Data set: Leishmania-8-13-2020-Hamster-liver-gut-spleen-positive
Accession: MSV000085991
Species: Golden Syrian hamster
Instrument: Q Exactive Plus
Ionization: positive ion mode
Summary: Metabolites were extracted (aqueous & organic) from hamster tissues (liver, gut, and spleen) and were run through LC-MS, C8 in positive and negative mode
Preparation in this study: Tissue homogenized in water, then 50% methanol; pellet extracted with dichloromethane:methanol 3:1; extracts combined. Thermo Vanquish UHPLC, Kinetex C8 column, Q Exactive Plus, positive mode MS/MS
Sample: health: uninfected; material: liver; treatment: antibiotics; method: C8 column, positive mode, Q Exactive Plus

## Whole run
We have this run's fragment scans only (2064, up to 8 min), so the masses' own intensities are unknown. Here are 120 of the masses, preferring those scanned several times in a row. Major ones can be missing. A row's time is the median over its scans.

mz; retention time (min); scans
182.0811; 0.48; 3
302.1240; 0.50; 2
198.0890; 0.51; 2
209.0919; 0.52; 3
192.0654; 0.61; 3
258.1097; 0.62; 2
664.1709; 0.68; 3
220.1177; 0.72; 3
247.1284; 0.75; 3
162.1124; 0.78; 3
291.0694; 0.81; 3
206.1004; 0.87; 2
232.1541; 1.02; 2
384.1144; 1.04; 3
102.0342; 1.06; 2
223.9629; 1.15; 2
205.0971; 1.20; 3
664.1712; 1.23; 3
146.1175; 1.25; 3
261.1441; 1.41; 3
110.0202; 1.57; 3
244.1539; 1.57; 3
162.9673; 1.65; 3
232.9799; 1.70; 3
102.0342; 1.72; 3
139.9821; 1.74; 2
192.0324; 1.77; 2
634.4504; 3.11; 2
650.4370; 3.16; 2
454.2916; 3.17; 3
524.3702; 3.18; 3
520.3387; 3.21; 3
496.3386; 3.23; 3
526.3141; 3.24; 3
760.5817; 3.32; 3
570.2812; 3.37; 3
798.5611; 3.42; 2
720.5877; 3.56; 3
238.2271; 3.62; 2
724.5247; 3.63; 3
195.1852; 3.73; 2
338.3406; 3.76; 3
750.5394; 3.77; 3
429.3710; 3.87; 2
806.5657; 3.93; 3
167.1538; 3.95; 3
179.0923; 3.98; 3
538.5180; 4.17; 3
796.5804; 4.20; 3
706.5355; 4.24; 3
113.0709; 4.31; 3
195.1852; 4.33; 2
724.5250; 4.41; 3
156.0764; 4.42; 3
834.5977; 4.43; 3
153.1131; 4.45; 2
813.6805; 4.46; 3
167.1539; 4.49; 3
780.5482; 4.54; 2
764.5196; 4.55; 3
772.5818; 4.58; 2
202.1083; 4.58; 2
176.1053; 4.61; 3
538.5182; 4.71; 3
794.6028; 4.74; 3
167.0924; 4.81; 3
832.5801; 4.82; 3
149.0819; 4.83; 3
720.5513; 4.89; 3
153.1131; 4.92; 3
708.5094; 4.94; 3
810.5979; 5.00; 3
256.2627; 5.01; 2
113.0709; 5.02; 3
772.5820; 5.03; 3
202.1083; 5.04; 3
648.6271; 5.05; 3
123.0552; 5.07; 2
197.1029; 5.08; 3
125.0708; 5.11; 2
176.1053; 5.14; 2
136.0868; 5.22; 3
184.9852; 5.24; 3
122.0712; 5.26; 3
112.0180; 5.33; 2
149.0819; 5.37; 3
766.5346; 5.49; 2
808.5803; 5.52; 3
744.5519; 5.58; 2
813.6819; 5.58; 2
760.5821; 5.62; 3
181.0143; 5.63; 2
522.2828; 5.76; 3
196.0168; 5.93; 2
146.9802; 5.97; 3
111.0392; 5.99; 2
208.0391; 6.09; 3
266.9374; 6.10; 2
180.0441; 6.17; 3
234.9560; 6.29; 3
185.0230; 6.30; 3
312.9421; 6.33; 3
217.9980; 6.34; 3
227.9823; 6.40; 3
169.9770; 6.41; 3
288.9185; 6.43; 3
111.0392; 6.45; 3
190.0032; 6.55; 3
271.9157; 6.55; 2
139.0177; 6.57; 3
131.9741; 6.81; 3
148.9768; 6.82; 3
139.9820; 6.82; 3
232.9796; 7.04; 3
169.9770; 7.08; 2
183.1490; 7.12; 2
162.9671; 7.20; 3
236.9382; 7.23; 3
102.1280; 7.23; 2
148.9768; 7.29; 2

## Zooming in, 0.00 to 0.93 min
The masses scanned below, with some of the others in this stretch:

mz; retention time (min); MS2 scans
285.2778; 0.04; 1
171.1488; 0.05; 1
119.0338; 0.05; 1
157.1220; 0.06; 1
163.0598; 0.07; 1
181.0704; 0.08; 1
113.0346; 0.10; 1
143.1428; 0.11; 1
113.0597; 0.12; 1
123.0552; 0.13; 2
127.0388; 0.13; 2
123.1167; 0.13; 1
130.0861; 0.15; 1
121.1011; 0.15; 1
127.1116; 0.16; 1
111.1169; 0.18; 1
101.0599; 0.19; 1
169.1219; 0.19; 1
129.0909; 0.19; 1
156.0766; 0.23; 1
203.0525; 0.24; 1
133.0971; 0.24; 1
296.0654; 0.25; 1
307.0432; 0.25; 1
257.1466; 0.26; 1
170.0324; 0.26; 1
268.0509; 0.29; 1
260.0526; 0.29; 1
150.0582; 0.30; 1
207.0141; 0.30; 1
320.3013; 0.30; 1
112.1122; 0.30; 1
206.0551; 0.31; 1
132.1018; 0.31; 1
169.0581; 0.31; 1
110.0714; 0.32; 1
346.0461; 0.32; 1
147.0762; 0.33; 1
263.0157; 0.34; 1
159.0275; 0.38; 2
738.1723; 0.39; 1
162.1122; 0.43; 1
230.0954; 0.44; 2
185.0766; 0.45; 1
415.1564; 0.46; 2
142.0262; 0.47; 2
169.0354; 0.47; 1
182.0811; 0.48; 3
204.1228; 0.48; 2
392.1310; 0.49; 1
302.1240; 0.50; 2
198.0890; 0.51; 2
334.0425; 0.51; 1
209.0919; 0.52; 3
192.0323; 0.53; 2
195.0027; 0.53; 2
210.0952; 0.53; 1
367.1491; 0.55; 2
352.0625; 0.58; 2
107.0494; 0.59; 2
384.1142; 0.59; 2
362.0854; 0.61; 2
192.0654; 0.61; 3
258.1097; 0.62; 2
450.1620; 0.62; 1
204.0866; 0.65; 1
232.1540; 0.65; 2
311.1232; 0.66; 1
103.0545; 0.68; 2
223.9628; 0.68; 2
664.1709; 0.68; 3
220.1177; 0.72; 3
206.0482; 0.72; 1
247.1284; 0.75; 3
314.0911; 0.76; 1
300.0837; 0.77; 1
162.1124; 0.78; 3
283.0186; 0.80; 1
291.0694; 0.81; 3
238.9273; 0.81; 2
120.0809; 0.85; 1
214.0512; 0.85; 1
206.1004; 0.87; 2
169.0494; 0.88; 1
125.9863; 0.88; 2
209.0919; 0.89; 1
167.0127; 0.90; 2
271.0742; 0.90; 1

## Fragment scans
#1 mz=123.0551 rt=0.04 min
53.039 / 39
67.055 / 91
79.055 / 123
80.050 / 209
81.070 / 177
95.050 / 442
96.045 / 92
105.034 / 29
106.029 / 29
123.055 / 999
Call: Losses from the precursor: HCN to 96.045, HNCO to 80.050. The ion is C6H7N2O+.

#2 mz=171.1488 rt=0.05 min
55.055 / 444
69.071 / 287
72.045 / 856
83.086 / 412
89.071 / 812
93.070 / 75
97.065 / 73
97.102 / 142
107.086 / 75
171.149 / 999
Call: Ion C9H19N2O+, likely [M+H]+ of C9H18N2O; structure open. A better scan would help confirm this.
Ranked candidates for C9H18N2O [M+H]+:
- 3-Cyclohexyl-1,1-dimethylurea, CN(C)C(=O)NC1CCCCC1, p=24%
- not listed, p=76%

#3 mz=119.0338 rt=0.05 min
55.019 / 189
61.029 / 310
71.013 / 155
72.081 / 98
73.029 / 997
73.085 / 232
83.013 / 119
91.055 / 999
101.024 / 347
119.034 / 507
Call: Losses from the precursor: H2O to 101.024, 2 H2O to 83.013, CH2O2 to 73.029, CH2O2 + H2O to 55.019. Ion C4H7O4+, likely [M+H]+ of C4H6O4; structure open.

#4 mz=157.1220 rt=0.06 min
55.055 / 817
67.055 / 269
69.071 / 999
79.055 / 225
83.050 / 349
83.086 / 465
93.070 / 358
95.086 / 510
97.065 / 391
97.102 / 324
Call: Losses from the precursor: C2H4O2 to 97.102. Low-mass fragments fit 97.065 C6H9O+, 95.086 C7H11+, 83.086 C6H11+, 69.071 C5H9+, 55.055 C4H7+.

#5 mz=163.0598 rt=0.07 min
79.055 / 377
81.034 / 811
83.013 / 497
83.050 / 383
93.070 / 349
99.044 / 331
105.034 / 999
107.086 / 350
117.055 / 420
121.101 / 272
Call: Losses from the precursor: CH2O2 to 117.055, CH2O2 + H2O to 99.044. The ion is C6H11O5+.

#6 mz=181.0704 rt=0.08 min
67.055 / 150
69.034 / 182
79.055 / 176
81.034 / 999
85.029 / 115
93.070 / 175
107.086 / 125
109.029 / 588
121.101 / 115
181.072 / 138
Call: [M+H]+ of C6H12O6; a weak lead is myo-Inositol, OC1C(O)C(O)C(O)C(O)C1O or something close to it.

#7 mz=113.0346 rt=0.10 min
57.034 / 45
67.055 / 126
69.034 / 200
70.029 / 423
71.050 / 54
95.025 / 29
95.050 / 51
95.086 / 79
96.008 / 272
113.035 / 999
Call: Losses from the precursor: NH3 to 96.008, HNCO to 70.029. [M+H]+ of C4H4N2O2; best candidate, uncertain: Uracil, O=c1cc[nH]c(=O)[nH]1.
Ranked candidates for C4H4N2O2 [M+H]+:
- Uracil, O=c1cc[nH]c(=O)[nH]1, p=69%
- not listed, p=31%

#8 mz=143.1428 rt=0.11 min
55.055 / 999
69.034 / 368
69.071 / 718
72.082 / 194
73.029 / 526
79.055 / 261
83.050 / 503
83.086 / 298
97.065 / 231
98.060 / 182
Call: Low-mass fragments fit 83.086 C6H11+, 72.082 C4H10N+, 69.071 C5H9+, 55.055 C4H7+.

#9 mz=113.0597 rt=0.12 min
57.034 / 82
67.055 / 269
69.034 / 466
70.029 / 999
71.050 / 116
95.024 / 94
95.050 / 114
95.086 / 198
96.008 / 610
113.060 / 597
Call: Losses from the precursor: H2O to 95.050, C2H2O to 71.050, CH2O2 to 67.055. Ion C6H9O2+, likely [M+H]+ of C6H8O2; structure open.

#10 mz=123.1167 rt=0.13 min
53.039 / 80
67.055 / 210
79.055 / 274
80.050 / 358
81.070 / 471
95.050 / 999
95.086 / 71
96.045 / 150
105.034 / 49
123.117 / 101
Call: Losses from the precursor: C3H6 to 81.070, C4H8 to 67.055. The ion is C9H15+.

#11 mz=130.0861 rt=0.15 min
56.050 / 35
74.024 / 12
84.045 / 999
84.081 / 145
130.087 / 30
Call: Losses from the precursor: CH2O2 to 84.081, C2H6O to 84.045. [M+H]+ of C6H11NO2; best candidate, uncertain: Pipecolic acid, O=C(O)C1CCCCN1.
Ranked candidates for C6H11NO2 [M+H]+:
- Pipecolic acid, O=C(O)C1CCCCN1, p=65%
- not listed, p=35%

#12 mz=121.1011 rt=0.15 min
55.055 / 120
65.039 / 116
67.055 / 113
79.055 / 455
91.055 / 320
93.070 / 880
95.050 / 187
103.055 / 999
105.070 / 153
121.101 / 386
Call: Losses from the precursor: C2H4 to 93.070, C3H6 to 79.055, C4H8 to 65.039. The ion is C9H13+.
Ranked candidates for C9H14O [M+H-H2O]+:
- 2-methylocta-3,5,7-trien-2-ol, C=CC=CC=CC(C)(C)O, p=6%
- nona-3,5,7-trien-2-ol, CC=CC=CC=CC(C)O, p=6%
- 2,6-dimethylhept-5-en-3-yn-2-ol, CC(C)=CC#CC(C)(C)O, p=4%
- not listed, p=84%

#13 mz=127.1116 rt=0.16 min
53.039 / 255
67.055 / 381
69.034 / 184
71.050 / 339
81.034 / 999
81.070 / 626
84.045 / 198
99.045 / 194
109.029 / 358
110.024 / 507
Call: Losses from the precursor: C2H6O to 81.070, C4H8 to 71.050. Ion C8H15O+, likely [M+H]+ of C8H14O; structure open.
Ranked candidates for C8H14O [M+H]+:
- Oct-1-en-3-one, C=CC(=O)CCCCC, p=27%
- 3-ethenylhex-1-en-3-ol, C=CC(O)(C=C)CCC, p=5%
- octa-1,5-dien-4-ol, C=CCC(O)C=CCC, p=4%
- 4-methylhepta-1,6-dien-4-ol, C=CCC(C)(O)CC=C, p=4%
- not listed, p=60%

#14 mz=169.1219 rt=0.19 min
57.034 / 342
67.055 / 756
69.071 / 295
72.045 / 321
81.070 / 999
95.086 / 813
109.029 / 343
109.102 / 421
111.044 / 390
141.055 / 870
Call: Losses from the precursor: C2H4O2 to 109.102. Low-mass fragments fit 109.102 C8H13+, 95.086 C7H11+, 81.070 C6H9+, 67.055 C5H7+, 57.034 C3H5O+.

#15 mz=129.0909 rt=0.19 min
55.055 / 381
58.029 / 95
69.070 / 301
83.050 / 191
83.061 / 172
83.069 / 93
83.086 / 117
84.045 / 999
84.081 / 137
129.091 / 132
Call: Losses from the precursor: CH2O2 to 83.086, C2H6O to 83.050, C2H4O2 to 69.070. Low-mass fragments fit 84.045 C4H6NO+, 83.061 C4H7N2+, 83.050 C5H7O+, 69.070 C5H9+, 55.055 C4H7+.

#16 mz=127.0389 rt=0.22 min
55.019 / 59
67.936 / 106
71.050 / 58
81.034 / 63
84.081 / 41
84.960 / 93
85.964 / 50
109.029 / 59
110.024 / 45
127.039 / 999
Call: Losses from the precursor: H2O to 109.029, CH2O2 to 81.034. Low-mass fragments fit 81.034 C5H5O+, 71.050 C4H7O+, 55.019 C3H3O+.

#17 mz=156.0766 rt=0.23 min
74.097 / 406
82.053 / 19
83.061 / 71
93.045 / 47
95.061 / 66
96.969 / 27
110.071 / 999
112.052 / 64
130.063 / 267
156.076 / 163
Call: Losses from the precursor: CH2O2 to 110.071. [M+H]+ of C6H9N3O2, probably histidine, NC(Cc1c[nH]cn1)C(=O)O.
Ranked candidates for C6H9N3O2 [M+H]+:
- histidine, NC(Cc1c[nH]cn1)C(=O)O, p=89%
- not listed, p=11%

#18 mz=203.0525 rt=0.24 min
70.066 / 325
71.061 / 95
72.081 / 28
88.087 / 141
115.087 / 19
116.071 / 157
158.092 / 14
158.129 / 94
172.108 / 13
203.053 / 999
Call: No confident match or formula.

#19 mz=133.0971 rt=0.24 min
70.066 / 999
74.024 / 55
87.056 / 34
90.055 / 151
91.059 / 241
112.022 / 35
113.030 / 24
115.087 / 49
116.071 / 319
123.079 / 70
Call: Losses from the precursor: NH3 to 116.071. [M+H]+ of C5H12N2O2, probably Ornithine, NCCCC(N)C(=O)O.
Ranked candidates for C5H12N2O2 [M+H]+:
- Ornithine, NCCCC(N)C(=O)O, p=80%
- not listed, p=20%

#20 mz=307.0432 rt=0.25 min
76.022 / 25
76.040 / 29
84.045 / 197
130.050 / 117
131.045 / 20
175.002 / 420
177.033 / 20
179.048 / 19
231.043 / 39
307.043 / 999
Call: Losses from the precursor: C5H8O4 to 175.002. Low-mass fragments fit 130.050 C5H8NO3+, 84.045 C4H6NO+, 76.040 C2H6NO2+.

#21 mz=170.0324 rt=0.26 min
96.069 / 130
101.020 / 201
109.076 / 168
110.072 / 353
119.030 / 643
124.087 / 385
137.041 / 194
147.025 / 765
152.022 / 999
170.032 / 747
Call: Losses from the precursor: H2O to 152.022.

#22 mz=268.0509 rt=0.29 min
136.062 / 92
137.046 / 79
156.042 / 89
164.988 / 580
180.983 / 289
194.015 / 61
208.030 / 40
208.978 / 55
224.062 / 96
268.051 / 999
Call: Losses from the precursor: CO2 to 224.062. [M+K]+ of C9H15N3O2S, probably Ergothioneine, C[N+](C)(C)C(Cc1cnc([S-])[nH]1)C(=O)O. Another ion of the same compound would help confirm this.

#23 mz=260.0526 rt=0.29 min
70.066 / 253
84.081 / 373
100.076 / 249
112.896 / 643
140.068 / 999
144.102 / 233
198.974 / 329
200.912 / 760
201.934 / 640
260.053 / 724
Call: Low-mass fragments fit 100.076 C5H10NO+, 70.066 C4H8N+.

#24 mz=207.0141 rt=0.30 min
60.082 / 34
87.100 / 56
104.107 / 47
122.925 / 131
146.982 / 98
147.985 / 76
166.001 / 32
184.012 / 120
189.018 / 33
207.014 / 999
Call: Tentative composition C5H9KN2NaO3+. Another ion of the same compound would help confirm this.

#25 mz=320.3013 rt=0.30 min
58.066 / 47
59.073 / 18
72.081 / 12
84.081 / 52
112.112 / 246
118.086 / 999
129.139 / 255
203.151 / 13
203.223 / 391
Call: Low-mass fragments fit 129.139 C7H17N2+, 118.086 C5H12NO2+, 112.112 C7H14N+, 84.081 C5H10N+.

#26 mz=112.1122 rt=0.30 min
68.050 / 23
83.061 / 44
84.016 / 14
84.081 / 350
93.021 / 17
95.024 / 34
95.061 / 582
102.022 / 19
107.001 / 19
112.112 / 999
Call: Losses from the precursor: C2H4 to 84.081. The ion is C7H14N+. May be an in-source fragment.

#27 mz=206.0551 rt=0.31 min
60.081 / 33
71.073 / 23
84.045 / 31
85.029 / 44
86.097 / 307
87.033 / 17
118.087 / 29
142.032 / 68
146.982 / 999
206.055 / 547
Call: Losses from the precursor: C3H9N to 146.982. [M+Na]+ of C5H14NO4P, probably Phosphocholine, C[N+](C)(C)CCOP(=O)([O-])O. Likely class: Organic phosphoric acids and derivatives.
Ranked candidates for C5H14NO4P [M+Na]+:
- Phosphocholine, C[N+](C)(C)CCOP(=O)([O-])O, p=89%
- not listed, p=11%

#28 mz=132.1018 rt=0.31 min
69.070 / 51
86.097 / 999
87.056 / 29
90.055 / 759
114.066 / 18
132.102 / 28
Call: Losses from the precursor: C3H6 to 90.055, CH2O2 to 86.097. [M+H]+ of C6H13NO2; a weak lead is Leucine, CC(C)CC(N)C(=O)O or something close to it.

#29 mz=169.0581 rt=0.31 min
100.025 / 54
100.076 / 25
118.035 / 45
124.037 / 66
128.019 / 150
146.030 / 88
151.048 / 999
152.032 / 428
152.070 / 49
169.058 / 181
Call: Losses from the precursor: NH3 to 152.032, H2O to 151.048. [M+Na]+ of C5H10N2O3, probably Glutamine, NC(=O)CCC(N)C(=O)O.
Ranked candidates for C5H10N2O3 [M+Na]+:
- Glutamine, NC(=O)CCC(N)C(=O)O, p=89%
- not listed, p=11%

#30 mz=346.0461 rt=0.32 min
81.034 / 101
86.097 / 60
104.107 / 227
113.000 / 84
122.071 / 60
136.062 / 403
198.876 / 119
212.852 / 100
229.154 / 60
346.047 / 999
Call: Low-mass fragments fit 122.071 C6H8N3+, 104.107 C5H14NO+, 86.097 C5H12N+, 81.034 C5H5O+. Tentative formulas, best first: C10H14N5O5P2+, score 0.09.

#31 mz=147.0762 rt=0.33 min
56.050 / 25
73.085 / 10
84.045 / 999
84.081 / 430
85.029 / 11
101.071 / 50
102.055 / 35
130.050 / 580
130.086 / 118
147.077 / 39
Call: Elutes with scan 29, and the two masses fit one molecule, C5H10N2O3, as [M+Na]+ there and [M+H]+ here. Level 2: Glutamine | C5H10N2O3 | [M+H]+ | C(CC(=N)O)C(N)C(=O)O

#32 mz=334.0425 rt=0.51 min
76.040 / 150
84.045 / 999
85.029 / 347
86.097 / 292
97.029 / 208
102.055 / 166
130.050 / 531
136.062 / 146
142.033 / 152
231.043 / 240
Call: Low-mass fragments fit 130.050 C5H8NO3+, 97.029 C5H5O2+, 86.097 C5H12N+, 85.029 C4H5O2+, 84.045 C4H6NO+. Tentative formulas, best first: C10H13N3O8P+, score 0.65; C11H13ClN3O7+, score 0.10. Top candidate: [M+H]+ of C10H12N3O8P.

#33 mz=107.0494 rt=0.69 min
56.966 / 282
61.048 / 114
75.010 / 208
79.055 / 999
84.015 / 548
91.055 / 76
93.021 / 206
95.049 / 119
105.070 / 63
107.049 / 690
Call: Losses from the precursor: CO to 79.055. The ion is C7H7O+.

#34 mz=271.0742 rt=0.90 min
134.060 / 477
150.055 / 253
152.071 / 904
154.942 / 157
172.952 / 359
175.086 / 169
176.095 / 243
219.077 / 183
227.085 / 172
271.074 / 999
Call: Losses from the precursor: CO2 to 227.085. Tentative composition C11H15N2O4S+.
Ranked candidates for C11H14N2O4S [M+H]+:
- Cc1ncc(CO)c(C2NC(C(=O)O)CS2)c1O, p=38%
- not listed, p=62%

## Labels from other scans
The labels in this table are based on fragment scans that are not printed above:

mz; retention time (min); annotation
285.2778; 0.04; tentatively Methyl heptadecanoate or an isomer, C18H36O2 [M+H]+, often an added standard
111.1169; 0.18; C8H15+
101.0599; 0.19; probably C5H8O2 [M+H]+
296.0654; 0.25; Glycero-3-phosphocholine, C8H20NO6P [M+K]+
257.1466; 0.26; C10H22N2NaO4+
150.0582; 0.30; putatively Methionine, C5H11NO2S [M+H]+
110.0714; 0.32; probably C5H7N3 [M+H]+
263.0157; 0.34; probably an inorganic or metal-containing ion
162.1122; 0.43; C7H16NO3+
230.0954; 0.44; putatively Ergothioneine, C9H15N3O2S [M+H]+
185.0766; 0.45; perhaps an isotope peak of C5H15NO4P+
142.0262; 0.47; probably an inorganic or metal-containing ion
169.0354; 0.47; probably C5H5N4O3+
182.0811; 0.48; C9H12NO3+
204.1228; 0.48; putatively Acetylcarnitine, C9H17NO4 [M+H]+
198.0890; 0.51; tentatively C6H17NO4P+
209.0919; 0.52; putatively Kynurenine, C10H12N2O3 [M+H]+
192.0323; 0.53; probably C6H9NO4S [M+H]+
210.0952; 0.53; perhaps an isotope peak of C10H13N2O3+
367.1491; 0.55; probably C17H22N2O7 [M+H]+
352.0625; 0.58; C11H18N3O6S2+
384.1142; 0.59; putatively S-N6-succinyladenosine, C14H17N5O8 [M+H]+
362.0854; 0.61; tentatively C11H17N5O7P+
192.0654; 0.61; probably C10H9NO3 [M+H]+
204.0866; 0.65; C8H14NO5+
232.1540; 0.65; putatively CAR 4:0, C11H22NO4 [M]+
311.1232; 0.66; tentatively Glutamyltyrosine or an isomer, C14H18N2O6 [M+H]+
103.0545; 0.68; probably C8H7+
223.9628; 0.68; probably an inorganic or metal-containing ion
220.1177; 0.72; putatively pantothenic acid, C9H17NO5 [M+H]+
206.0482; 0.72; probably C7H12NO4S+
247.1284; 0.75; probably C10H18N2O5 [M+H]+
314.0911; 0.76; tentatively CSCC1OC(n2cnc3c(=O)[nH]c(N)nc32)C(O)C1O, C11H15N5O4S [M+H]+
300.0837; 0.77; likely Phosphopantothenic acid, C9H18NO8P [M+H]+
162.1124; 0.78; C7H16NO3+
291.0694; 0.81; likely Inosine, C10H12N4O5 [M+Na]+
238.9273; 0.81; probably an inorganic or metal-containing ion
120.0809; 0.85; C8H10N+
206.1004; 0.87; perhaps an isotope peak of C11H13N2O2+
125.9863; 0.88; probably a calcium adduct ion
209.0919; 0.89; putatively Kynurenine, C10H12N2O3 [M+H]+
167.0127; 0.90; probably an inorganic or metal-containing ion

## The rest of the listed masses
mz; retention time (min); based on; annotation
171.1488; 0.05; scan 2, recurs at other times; probably C9H18N2O [M+H]+ (perhaps background, or a peak's tail)
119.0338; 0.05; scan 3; probably C4H6O4 [M+H]+
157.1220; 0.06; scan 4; not assigned
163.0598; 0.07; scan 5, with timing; probably [M+H-H2O]+ of the molecule that gives 181.0704 (tentatively myo-Inositol or an isomer)
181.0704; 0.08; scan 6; tentatively myo-Inositol or an isomer, C6H12O6 [M+H]+
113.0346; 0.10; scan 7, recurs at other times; tentatively Uracil, C4H4N2O2 [M+H]+ (perhaps background, or a peak's tail)
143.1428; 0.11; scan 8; not assigned
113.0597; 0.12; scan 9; probably C6H8O2 [M+H]+
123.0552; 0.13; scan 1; probably C6H7N2O+
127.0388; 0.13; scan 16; not assigned
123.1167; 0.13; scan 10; probably C9H15+
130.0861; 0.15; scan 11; tentatively Pipecolic acid, C6H11NO2 [M+H]+
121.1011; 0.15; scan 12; C9H13+
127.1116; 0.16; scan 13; probably C8H14O [M+H]+
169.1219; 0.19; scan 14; not assigned
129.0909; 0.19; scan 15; not assigned
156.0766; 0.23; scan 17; likely histidine, C6H9N3O2 [M+H]+
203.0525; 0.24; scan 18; not assigned
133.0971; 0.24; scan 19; likely Ornithine, C5H12N2O2 [M+H]+
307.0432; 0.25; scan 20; not assigned
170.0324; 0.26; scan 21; not assigned
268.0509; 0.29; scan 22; likely Ergothioneine, C9H15N3O2S [M+K]+
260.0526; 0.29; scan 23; not assigned
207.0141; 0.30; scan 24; tentatively C5H9KN2NaO3+
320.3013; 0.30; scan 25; not assigned
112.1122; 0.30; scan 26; probably C7H14N+
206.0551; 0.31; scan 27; likely Phosphocholine, C5H14NO4P [M+Na]+
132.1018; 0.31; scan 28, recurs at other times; tentatively Leucine or an isomer, C6H13NO2 [M+H]+ (perhaps background, or a peak's tail)
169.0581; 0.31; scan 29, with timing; probably [M+Na]+ of the molecule that gives 147.0762 (putatively Glutamine)
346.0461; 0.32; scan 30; not assigned
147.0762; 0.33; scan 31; putatively Glutamine, C5H10N2O3 [M+H]+
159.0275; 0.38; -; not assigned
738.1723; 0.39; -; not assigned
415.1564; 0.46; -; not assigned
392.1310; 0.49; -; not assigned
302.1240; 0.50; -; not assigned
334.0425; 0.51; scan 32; not assigned
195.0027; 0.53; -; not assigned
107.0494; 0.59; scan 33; probably C7H7O+
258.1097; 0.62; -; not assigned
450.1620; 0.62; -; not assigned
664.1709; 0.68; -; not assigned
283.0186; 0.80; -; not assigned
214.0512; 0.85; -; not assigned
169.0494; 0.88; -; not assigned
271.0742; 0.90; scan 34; tentatively C11H15N2O4S+

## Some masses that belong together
- At 0.08 min, 2 masses probably come from one molecule, tentatively myo-Inositol or an isomer (C6H12O6): 181.0704 [M+H]+ and 163.0598 [M+H-H2O]+.
- At 0.33 min, 2 masses probably come from one molecule, putatively Glutamine (C5H10N2O3): 147.0762 [M+H]+ and 169.0581 [M+Na]+.